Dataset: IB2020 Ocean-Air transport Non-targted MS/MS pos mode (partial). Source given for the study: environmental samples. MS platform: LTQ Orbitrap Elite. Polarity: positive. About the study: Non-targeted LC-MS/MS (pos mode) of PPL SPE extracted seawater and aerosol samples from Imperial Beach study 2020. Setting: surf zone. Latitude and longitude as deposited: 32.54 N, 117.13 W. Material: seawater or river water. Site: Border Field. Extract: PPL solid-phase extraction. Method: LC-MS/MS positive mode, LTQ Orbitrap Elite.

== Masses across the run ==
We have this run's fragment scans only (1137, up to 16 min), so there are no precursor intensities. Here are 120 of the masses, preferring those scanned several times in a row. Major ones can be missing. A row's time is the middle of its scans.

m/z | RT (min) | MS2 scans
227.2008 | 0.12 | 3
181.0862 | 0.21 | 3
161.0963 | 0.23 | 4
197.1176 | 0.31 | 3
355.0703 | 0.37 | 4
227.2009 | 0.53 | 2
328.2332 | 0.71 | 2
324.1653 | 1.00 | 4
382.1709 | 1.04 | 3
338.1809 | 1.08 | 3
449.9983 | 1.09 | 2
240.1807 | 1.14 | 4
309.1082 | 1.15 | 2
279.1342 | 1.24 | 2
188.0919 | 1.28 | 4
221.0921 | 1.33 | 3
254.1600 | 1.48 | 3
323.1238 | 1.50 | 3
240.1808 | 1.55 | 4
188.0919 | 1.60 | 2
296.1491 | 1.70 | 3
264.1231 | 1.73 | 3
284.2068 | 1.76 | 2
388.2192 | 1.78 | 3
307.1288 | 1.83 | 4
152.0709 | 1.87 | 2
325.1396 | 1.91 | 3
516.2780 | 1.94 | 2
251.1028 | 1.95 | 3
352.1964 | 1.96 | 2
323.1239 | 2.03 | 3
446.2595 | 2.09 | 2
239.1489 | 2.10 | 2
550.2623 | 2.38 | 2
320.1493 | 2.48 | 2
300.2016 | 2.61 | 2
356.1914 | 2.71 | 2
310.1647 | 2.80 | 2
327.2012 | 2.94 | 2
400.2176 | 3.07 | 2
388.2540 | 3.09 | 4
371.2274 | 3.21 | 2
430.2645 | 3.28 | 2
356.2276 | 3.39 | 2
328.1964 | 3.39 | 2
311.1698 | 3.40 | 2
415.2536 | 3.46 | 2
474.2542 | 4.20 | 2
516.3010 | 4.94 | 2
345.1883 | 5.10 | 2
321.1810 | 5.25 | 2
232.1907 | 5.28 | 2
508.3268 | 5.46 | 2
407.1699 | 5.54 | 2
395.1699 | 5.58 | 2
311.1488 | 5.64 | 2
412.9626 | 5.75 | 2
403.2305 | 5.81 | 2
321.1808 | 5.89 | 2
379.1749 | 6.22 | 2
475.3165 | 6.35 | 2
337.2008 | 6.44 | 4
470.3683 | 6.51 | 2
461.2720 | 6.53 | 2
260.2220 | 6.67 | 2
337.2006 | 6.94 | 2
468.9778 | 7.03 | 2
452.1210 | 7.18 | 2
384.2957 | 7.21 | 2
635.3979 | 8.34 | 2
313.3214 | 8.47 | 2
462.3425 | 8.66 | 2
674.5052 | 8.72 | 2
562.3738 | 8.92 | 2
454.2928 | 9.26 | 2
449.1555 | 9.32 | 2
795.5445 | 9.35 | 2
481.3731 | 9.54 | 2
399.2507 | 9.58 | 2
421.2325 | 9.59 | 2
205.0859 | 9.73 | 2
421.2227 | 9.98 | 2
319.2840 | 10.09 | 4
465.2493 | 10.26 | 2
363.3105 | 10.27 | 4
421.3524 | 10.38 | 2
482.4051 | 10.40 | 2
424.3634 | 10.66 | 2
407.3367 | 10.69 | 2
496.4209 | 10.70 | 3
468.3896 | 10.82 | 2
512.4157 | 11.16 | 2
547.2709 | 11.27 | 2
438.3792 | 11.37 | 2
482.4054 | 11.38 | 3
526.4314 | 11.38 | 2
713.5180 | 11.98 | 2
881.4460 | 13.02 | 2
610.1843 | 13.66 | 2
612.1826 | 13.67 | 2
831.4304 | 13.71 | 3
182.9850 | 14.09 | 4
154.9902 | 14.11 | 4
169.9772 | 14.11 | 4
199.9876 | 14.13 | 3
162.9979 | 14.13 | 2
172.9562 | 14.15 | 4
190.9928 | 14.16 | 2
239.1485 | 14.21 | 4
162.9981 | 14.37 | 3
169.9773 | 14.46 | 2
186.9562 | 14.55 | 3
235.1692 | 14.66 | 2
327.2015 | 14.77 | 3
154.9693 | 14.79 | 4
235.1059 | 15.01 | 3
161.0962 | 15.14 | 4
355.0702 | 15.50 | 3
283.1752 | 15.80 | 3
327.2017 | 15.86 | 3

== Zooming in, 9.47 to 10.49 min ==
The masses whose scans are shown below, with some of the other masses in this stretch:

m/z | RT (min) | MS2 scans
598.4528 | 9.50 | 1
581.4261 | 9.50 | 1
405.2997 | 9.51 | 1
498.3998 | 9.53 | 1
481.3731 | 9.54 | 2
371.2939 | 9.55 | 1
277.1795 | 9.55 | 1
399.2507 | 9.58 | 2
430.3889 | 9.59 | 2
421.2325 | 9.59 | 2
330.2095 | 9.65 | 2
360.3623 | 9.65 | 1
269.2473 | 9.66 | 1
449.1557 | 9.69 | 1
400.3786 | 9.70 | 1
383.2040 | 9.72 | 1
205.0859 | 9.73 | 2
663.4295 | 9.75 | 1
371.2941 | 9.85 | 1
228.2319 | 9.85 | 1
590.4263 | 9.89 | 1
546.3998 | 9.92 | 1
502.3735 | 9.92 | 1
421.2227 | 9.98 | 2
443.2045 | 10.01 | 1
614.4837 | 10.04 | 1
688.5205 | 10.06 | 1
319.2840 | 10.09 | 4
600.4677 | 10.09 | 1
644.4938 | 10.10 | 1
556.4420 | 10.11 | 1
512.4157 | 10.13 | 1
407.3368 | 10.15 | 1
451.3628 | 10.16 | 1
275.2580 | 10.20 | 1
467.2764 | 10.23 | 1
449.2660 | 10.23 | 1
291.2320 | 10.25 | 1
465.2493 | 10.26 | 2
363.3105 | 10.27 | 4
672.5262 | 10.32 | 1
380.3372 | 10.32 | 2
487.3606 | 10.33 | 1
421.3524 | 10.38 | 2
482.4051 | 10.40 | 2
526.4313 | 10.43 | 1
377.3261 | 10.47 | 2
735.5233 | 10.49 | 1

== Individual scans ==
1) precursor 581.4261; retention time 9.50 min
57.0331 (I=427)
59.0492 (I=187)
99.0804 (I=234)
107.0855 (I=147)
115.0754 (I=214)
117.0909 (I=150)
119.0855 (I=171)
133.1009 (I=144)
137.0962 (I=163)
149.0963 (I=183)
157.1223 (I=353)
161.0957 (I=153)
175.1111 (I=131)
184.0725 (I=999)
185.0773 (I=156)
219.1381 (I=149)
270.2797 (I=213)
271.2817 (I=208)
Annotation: Fragments with one fitting formula: 133.1009 C10H13+, 119.0855 C9H11+, 117.0909 C6H13O2+, 115.0754 C6H11O2+, 107.0855 C8H11+, 99.0804 C6H11O+, 59.0492 C3H7O+, 57.0331 C3H5O+.

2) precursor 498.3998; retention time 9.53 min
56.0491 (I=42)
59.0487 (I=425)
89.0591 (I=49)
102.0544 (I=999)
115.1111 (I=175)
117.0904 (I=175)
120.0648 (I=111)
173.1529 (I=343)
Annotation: The ion is C25H56NO8+. This scan alone may not settle the call. Estimated probability 0.95.
Peak assignments:
- 173.1529: C10H21O2+
- 117.0904: C6H13O2+
- 115.1111: C7H15O+
- 89.0591: C4H9O2+
- 59.0487: C3H7O+

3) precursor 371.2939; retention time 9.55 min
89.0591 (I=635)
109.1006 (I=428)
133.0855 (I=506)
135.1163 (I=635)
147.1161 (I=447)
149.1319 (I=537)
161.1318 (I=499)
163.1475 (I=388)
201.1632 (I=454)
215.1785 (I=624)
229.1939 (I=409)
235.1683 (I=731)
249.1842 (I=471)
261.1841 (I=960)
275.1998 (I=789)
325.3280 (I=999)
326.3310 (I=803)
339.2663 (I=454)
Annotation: Losses from the precursor: CH4O to 339.2663. Fragments with one fitting formula: 163.1475 C12H19+, 161.1318 C12H17+, 149.1319 C11H17+, 147.1161 C11H15+, 135.1163 C10H15+, 133.0855 C6H13O3+, 109.1006 C8H13+, 89.0591 C4H9O2+. Often a marker: 133.0855 (polyethylene glycol unit), 89.0591 (polyethylene glycol unit); isomers are possible.

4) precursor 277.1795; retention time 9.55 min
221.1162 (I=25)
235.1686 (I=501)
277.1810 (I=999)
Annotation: Formula candidates: C17H25O3+, score 0.89. Under C17H25O3+: fragment formulas: 235.1686 C15H23O2+, 221.1162 C13H17O3+. Losses from the precursor: C2H2O to 235.1686.

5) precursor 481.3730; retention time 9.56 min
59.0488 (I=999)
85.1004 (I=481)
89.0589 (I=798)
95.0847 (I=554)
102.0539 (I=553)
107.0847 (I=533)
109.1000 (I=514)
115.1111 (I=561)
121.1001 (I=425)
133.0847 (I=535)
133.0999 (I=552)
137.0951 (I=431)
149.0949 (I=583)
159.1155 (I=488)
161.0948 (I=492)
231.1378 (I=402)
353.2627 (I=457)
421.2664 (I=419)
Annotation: Likely formula C25H52O8 ([M+H]+, ion C25H53O8+). This scan alone may not settle the call. Estimated probability 0.75.
Peak assignments:
- 231.1378: C15H19O2+
- 161.0948: C11H13O+
- 159.1155: C12H15+
- 149.0949: C10H13O+
- 137.0951: C9H13O+
- 133.0999: C10H13+
- 133.0847: C6H13O3+
- 121.1001: C9H13+
- 115.1111: C7H15O+
- 109.1000: C8H13+
- 107.0847: C8H11+
- 95.0847: C7H11+
- 89.0589: C4H9O2+
- 85.1004: C6H13+
- 59.0488: C3H7O+

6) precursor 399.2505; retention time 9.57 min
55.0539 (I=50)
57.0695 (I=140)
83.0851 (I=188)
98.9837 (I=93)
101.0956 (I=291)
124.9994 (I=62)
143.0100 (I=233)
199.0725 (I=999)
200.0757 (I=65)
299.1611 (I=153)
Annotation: C18H39O7P, seen as [M+H]+. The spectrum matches Tri(butoxyethyl)phosphate, CCCCOCCOP(=O)(OCCOCCCC)OCCOCCCC (MSI level 2).
Peak assignments:
- 299.1611: C12H28O6P+
- 199.0725: C6H16O5P+
- 143.0100: C2H8O5P+
- 124.9994: C2H6O4P+
- 101.0956: C6H13O+
- 98.9837: H4O4P+
- 83.0851: C6H11+
- 57.0695: C4H9+

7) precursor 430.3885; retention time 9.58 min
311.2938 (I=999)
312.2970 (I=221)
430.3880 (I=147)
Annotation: Tentatively bis(2-hydroxyethyl)-methyl-(2-octadecanoyloxyethyl)azanium, CCCCCCCCCCCCCCCCCC(=O)OCC[N+](C)(CCO)CCO or a related isomer (C25H52NO4, [M]+). Estimated probability 0.62.
Peak assignments:
- 430.3880: C25H52NO4+ precursor
- 311.2938: C20H39O2+

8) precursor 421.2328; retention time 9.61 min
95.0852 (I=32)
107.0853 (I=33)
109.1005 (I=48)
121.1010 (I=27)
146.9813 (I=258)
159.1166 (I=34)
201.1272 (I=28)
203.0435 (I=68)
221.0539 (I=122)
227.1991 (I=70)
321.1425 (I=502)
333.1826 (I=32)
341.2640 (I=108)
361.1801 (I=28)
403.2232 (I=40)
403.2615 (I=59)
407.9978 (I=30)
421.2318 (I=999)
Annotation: Elutes with scan 6, and together they fit one molecule, C18H39O7P, as [M+H]+ there and [M+Na]+ here. Likely Tri(butoxyethyl)phosphate, CCCCOCCOP(=O)(OCCOCCCC)OCCOCCCC or a close isomer (C18H39O7P, [M+Na]+). Estimated probability 0.87. Likely class: Organic phosphoric acids and derivatives.
Structure candidates for C18H39O7P [M+Na]+, most likely first:
- Tri(butoxyethyl)phosphate, CCCCOCCOP(=O)(OCCOCCCC)OCCOCCCC (46%)
- tris(6-hydroxyhexyl) phosphate, O=P(OCCCCCCO)(OCCCCCCO)OCCCCCCO (20%)
- tris[2-(2-methylpropoxy)ethyl] phosphate, CC(C)COCCOP(=O)(OCCOCC(C)C)OCCOCC(C)C (6%)
- CCCCC(O)COP(=O)(OCC(O)CCCC)OCC(O)CCCC (in silico) (3%)
- not listed (25%)
Peak assignments:
- 421.2318: C18H39NaO7P+ precursor
- 341.2640: C18H38NaO4+ (loss of HPO3)
- 321.1425: C12H27NaO6P+
- 227.1991: C14H27O2+
- 221.0539: C6H15NaO5P+
- 203.0435: C6H13NaO4P+
- 201.1272: C14H17O+
- 159.1166: C12H15+
- 146.9813: C2H5NaO4P+
- 121.1010: C9H13+
- 109.1005: C8H13+
- 107.0853: C8H11+
- 95.0852: C7H11+

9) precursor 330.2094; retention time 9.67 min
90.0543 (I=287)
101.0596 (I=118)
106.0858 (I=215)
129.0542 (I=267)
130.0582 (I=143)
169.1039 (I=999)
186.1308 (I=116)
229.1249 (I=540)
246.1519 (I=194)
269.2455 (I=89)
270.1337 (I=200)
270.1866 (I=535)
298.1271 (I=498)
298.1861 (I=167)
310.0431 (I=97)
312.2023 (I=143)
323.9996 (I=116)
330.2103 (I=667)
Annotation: Likely formula C17H31NO3S ([M+H]+, ion C17H32NO3S+). This scan alone may not settle the call. Estimated probability 0.86.
Peak assignments:
- 330.2103: C17H32NO3S+ precursor
- 246.1519: C12H24NO2S+ (loss of C5H8O)
- 229.1249: C12H21O2S+
- 186.1308: C10H20NS+
- 169.1039: C10H17S+
- 129.0542: C6H9O3+
- 106.0858: C4H12NO2+
- 101.0596: C5H9O2+
- 90.0543: C3H8NO2+

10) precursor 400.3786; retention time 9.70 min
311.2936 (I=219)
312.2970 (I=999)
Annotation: Best ion formula, uncertain: C24H50NO3+. Much of the strong signal is not assigned to this ion.

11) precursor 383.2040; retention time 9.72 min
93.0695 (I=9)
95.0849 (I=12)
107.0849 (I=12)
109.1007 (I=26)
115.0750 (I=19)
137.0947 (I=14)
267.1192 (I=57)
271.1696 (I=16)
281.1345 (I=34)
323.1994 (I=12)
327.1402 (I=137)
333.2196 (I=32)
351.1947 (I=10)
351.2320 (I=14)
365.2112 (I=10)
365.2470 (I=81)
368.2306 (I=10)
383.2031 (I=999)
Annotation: Likely Tributyl citrate, CCCCOC(=O)CC(O)(CC(=O)OCCCC)C(=O)OCCCC or a close isomer (C18H32O7, [M+Na]+). Estimated probability 0.74.
Structure candidates for C18H32O7 [M+Na]+, most likely first:
- Tributyl citrate, CCCCOC(=O)CC(O)(CC(=O)OCCCC)C(=O)OCCCC (46%)
- tris(2-methylpropyl) 2-hydroxypropane-1,2,3-tricarboxylate, CC(C)COC(=O)CC(O)(CC(=O)OCC(C)C)C(=O)OCC(C)C (18%)
- CCCCOC(=O)CC(CCCC)(OCC(=O)O)C(=O)OCCCC (4%)
- not listed (32%)
Peak assignments:
- 383.2031: C18H32NaO7+ precursor
- 327.1402: C14H24NaO7+ (loss of C4H8)
- 281.1345: C13H22NaO5+
- 267.1192: C12H20NaO5+
- 137.0947: C9H13O+
- 115.0750: C6H11O2+
- 109.1007: C8H13+
- 107.0849: C8H11+
- 95.0849: C7H11+
- 93.0695: C7H9+

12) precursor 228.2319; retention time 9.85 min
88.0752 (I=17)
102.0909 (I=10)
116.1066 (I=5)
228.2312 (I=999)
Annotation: Likely Tetradecanamide, CCCCCCCCCCCCCC(N)=O or a close isomer (C14H29NO, [M+H]+). Estimated probability 0.74.
Peak assignments:
- 228.2312: C14H30NO+ precursor
- 116.1066: C6H14NO+
- 102.0909: C5H12NO+
- 88.0752: C4H10NO+

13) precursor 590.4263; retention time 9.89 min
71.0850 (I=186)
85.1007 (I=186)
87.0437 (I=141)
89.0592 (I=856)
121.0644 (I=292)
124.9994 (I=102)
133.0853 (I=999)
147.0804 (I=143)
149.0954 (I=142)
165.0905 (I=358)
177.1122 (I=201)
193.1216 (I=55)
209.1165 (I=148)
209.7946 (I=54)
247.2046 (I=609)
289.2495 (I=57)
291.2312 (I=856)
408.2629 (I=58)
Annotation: Tentatively CCCCCCCCCc1ccc(OCCOCCOCCOCCOCCOCCOCCOCCO)cc1 or a related isomer (C31H56O9, [M+NH4]+). Estimated probability 0.52. Likely class: Phenol ethers.
Structure candidates for C31H56O9 [M+NH4]+, most likely first:
- CCCCCCCCCc1ccc(OCCOCCOCCOCCOCCOCCOCCOCCO)cc1 (30%)
- CCCCCCC(C)(C)c1ccc(OCCOCCOCCOCCOCCOCCOCCOCCO)cc1 (20%)
- not listed (50%)
Peak assignments:
- 291.2312: C19H31O2+
- 247.2046: C17H27O+
- 209.1165: C12H17O3+
- 193.1216: C12H17O2+
- 165.0905: C10H13O2+
- 149.0954: C10H13O+
- 147.0804: C10H11O+
- 121.0644: C8H9O+
- 87.0437: C4H7O2+
- 85.1007: C6H13+
- 71.0850: C5H11+

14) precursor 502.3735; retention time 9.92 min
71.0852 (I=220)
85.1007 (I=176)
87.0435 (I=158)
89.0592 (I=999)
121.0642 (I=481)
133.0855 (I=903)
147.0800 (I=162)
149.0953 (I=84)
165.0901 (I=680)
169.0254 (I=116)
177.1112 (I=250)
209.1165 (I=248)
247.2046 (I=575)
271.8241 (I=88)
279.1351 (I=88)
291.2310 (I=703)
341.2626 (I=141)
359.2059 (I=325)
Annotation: Likely formula C27H48O7 ([M+NH4]+, ion C27H52NO7+). Estimated probability 0.96.
Structure candidates for C27H48O7 [M+NH4]+, most likely first:
- CCCCCCC(C)(C)c1ccc(OCCOCCOCCOCCOCCOCCO)cc1 (21%)
- CCCCCCCCCc1ccc(OCCOCCOCCOCCOCCOCCO)cc1 (14%)
- not listed (65%)
Peak assignments:
- 359.2059: C18H31O7+
- 247.2046: C17H27O+
- 209.1165: C12H17O3+
- 165.0901: C10H13O2+
- 149.0953: C10H13O+
- 147.0800: C10H11O+
- 121.0642: C8H9O+
- 87.0435: C4H7O2+
- 85.1007: C6H13+
- 71.0852: C5H11+

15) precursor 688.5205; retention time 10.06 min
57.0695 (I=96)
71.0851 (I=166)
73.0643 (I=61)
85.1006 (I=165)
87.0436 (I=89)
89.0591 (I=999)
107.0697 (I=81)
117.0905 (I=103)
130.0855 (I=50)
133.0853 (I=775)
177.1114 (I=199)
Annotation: Tentatively CCCCCCCCCCCCOCCOCCOCCOCCOCCOCCOCCOCCOCCOCCOCCO or a related isomer (C34H70O12, [M+NH4]+). Estimated probability 0.56. Likely class: Organooxygen compounds.
Peak assignments:
- 177.1114: C8H17O4+
- 133.0853: C6H13O3+
- 117.0905: C6H13O2+
- 107.0697: C4H11O3+
- 89.0591: C4H9O2+
- 87.0436: C4H7O2+
- 85.1006: C6H13+
- 73.0643: C4H9O+
- 71.0851: C5H11+
- 57.0695: C4H9+

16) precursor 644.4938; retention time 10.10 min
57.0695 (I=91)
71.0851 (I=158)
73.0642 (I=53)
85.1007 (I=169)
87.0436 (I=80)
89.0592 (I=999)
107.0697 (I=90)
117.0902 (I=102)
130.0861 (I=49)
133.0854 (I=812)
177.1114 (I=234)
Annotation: Tentatively CCCCCCCCCCCCOCCOCCOCCOCCOCCOCCOCCOCCOCCOCCO or a related isomer (C32H66O11, [M+NH4]+). Estimated probability 0.53.
Peak assignments:
- 177.1114: C8H17O4+
- 133.0854: C6H13O3+
- 117.0902: C6H13O2+
- 107.0697: C4H11O3+
- 89.0592: C4H9O2+
- 87.0436: C4H7O2+
- 85.1007: C6H13+
- 73.0642: C4H9O+
- 71.0851: C5H11+
- 57.0695: C4H9+

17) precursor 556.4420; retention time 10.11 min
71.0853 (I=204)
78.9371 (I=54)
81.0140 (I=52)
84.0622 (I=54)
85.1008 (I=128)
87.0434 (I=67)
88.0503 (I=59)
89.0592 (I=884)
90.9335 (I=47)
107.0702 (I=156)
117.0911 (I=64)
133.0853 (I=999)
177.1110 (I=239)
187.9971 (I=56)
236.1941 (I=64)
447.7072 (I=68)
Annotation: Tentatively Octaethylene glycol monododecyl ether, CCCCCCCCCCCCOCCOCCOCCOCCOCCOCCOCCOCCO or a related isomer (C28H58O9, [M+NH4]+). Estimated probability 0.54.
Peak assignments:
- 177.1110: C8H17O4+
- 133.0853: C6H13O3+
- 117.0911: C6H13O2+
- 107.0702: C4H11O3+
- 89.0592: C4H9O2+
- 87.0434: C4H7O2+
- 85.1008: C6H13+
- 71.0853: C5H11+

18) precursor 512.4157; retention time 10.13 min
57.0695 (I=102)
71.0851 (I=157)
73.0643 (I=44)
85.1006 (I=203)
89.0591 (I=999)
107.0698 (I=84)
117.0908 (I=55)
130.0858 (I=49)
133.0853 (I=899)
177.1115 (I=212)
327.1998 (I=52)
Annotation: Tentatively Dodecylheptaglycol, CCCCCCCCCCCCOCCOCCOCCOCCOCCOCCOCCO or a related isomer (C26H54O8, [M+NH4]+). Estimated probability 0.69.
Peak assignments:
- 327.1998: C14H31O8+
- 177.1115: C8H17O4+
- 133.0853: C6H13O3+
- 117.0908: C6H13O2+
- 107.0698: C4H11O3+
- 89.0591: C4H9O2+
- 85.1006: C6H13+
- 73.0643: C4H9O+
- 71.0851: C5H11+
- 57.0695: C4H9+

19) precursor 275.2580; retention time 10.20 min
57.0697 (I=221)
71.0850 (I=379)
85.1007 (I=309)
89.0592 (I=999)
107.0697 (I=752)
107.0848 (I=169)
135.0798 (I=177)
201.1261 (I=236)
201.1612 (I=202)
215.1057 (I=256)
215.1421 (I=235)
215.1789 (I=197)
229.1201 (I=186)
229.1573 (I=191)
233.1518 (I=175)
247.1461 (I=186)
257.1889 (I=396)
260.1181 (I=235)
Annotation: Tentatively 2-(2-dodecoxyethoxy)ethanol, CCCCCCCCCCCCOCCOCCO or a related isomer (C16H34O3, [M+H]+).

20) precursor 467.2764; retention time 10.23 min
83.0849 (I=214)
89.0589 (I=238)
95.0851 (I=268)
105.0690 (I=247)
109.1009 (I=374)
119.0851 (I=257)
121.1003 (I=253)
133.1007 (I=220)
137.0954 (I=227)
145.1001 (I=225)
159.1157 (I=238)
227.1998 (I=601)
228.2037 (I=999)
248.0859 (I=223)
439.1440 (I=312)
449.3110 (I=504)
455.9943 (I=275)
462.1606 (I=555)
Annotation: Best ion formula, uncertain: C22H44O8P+. The call may need more than this one scan. Estimated probability 0.64.
Peak assignments:
- 227.1998: C14H27O2+
- 159.1157: C12H15+
- 145.1001: C11H13+
- 137.0954: C9H13O+
- 133.1007: C10H13+
- 121.1003: C9H13+
- 119.0851: C9H11+
- 109.1009: C8H13+
- 105.0690: C8H9+
- 95.0851: C7H11+
- 89.0589: C4H9O2+
- 83.0849: C6H11+

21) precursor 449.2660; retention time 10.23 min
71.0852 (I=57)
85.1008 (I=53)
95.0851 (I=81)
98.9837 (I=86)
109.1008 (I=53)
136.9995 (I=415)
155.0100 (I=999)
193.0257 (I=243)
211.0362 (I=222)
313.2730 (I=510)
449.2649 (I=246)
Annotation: Formula candidates: C22H42O7P+, score 0.42. Fragments with one fitting formula: 109.1008 C8H13+, 95.0851 C7H11+, 85.1008 C6H13+, 71.0852 C5H11+.

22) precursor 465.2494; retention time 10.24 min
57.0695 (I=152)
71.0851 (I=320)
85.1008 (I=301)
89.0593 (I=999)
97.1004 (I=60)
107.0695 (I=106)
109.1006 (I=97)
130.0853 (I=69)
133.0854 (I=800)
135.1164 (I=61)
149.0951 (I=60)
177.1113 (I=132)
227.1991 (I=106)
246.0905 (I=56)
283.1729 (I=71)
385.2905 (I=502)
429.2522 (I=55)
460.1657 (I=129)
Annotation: Losses from the precursor: SO3 to 385.2905. Fragments with one fitting formula: 149.0951 C10H13O+, 135.1164 C10H15+, 133.0854 C6H13O3+, 130.0853 C6H12NO2+, 109.1006 C8H13+, 107.0695 C4H11O3+, 97.1004 C7H13+, 89.0593 C4H9O2+, 85.1008 C6H13+, 71.0851 C5H11+, 57.0695 C4H9+. Often a marker: 133.0854 (polyethylene glycol unit), 89.0593 (polyethylene glycol unit); isomers are possible.

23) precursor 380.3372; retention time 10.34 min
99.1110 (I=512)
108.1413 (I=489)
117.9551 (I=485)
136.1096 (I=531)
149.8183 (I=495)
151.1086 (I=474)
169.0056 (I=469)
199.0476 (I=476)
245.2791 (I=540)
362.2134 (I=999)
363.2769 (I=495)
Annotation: The ion is C20H46NO5+. Another ion of the same compound would help confirm this.

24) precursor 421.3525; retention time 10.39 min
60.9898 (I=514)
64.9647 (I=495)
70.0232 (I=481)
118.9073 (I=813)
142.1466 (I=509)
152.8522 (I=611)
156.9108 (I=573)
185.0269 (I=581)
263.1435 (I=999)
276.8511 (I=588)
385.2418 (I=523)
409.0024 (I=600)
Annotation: Best ion formula, uncertain: C23H49O6+. This scan alone may not settle the call.

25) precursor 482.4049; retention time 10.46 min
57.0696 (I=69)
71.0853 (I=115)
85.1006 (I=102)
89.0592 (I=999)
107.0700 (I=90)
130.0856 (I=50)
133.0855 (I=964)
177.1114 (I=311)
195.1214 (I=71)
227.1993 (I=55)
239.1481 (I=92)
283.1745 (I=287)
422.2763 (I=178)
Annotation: Likely formula C25H52O7 ([M+NH4]+, ion C25H56NO7+). Estimated probability 0.86.
Structure candidates for C25H52O7 [M+NH4]+, most likely first:
- CCCCCCCCCCCCCOCCOCCOCCOCCOCCOCCO (27%)
- CCCCCCCCCCCC(C)OCCOCCOCCOCCOCCOCCO (in silico) (8%)
- not listed (65%)
Peak assignments:
- 283.1745: C12H27O7+
- 239.1481: C10H23O6+
- 227.1993: C14H27O2+
- 195.1214: C8H19O5+
- 107.0700: C4H11O3+
- 85.1006: C6H13+
- 71.0853: C5H11+
- 57.0696: C4H9+

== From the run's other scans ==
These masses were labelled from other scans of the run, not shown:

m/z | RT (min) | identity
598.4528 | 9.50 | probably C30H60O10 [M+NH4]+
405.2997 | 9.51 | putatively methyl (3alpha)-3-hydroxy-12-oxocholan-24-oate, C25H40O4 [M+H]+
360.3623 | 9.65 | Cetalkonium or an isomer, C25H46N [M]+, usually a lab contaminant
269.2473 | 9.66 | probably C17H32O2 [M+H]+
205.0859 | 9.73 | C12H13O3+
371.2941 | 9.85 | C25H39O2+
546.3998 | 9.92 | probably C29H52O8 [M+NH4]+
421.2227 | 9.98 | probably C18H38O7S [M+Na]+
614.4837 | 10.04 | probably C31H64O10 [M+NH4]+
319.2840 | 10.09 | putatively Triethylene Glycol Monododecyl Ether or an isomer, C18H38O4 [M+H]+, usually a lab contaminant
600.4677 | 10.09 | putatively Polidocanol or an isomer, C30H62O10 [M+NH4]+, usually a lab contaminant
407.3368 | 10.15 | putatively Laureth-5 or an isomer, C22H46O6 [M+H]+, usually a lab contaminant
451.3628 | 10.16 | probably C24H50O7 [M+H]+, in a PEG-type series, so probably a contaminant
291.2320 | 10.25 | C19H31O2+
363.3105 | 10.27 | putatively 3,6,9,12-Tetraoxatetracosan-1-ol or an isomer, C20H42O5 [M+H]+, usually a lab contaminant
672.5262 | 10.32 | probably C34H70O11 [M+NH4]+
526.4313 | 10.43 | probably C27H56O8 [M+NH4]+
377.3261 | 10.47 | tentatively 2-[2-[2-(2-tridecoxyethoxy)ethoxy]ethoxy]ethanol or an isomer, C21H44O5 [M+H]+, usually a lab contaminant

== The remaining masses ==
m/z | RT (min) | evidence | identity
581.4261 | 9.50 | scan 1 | unlabelled
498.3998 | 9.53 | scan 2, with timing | probably [M+NH4]+ of the molecule that gives 481.3731 (C25H52O8)
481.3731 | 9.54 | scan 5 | probably C25H52O8 [M+H]+
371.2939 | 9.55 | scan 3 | unlabelled
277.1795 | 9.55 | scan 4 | unlabelled
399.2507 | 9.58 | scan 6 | putatively Tri(butoxyethyl)phosphate, C18H39O7P [M+H]+, usually a lab contaminant
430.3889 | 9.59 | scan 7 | tentatively bis(2-hydroxyethyl)-methyl-(2-octadecanoyloxyethyl)azanium or an isomer, C25H52NO4 [M]+, usually a lab contaminant
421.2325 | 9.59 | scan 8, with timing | probably [M+Na]+ of the molecule that gives 399.2507 (putatively Tri(butoxyethyl)phosphate), usually a lab contaminant
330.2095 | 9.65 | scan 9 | probably C17H31NO3S [M+H]+
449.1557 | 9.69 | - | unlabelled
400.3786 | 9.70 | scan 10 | tentatively C24H50NO3+ (the spectrum may be mixed)
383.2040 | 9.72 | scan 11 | likely Tributyl citrate or an isomer, C18H32O7 [M+Na]+, usually a lab contaminant
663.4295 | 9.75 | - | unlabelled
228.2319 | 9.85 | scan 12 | likely Tetradecanamide or an isomer, C14H29NO [M+H]+, usually a lab contaminant
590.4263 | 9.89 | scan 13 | tentatively CCCCCCCCCc1ccc(OCCOCCOCCOCCOCCOCCOCCOCCO)cc1 or an isomer, C31H56O9 [M+NH4]+, usually a lab contaminant
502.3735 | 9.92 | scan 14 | probably C27H48O7 [M+NH4]+
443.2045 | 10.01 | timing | probably [M+2Na-H]+ of the molecule that gives 421.2227 (C18H38O7S)
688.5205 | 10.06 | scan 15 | tentatively CCCCCCCCCCCCOCCOCCOCCOCCOCCOCCOCCOCCOCCOCCOCCO or an isomer, C34H70O12 [M+NH4]+, usually a lab contaminant
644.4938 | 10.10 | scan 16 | tentatively CCCCCCCCCCCCOCCOCCOCCOCCOCCOCCOCCOCCOCCOCCO or an isomer, C32H66O11 [M+NH4]+, usually a lab contaminant
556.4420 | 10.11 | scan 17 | tentatively Octaethylene glycol monododecyl ether or an isomer, C28H58O9 [M+NH4]+, usually a lab contaminant
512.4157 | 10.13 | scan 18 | tentatively Dodecylheptaglycol or an isomer, C26H54O8 [M+NH4]+, usually a lab contaminant
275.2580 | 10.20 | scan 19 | tentatively 2-(2-dodecoxyethoxy)ethanol or an isomer, C16H34O3 [M+H]+, usually a lab contaminant
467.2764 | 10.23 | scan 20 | tentatively C22H44O8P+
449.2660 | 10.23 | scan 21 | unlabelled
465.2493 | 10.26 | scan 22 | unlabelled
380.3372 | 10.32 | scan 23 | probably C20H46NO5+, in a PEG-type series, so probably a contaminant
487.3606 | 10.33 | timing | probably [M+Na]+ of the molecule that gives 482.4051 (C25H52O7)
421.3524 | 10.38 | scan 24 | tentatively C23H49O6+
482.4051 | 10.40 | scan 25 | probably C25H52O7 [M+NH4]+
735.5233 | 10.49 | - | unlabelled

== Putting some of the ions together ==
- At 9.54 min, 2 masses probably come from one molecule, C25H52O8: 481.3731 [M+H]+ and 498.3998 [M+NH4]+.
- At 9.58 min, 2 masses probably come from one molecule, putatively Tri(butoxyethyl)phosphate (C18H39O7P), usually a lab contaminant: 399.2507 [M+H]+ and 421.2325 [M+Na]+.
- At 9.98 min, 2 masses probably come from one molecule, C18H38O7S: 421.2227 [M+Na]+ and 443.2045 [M+2Na-H]+.
- At 10.40 min, 2 masses probably come from one molecule, C25H52O7: 482.4051 [M+NH4]+ and 487.3606 [M+Na]+.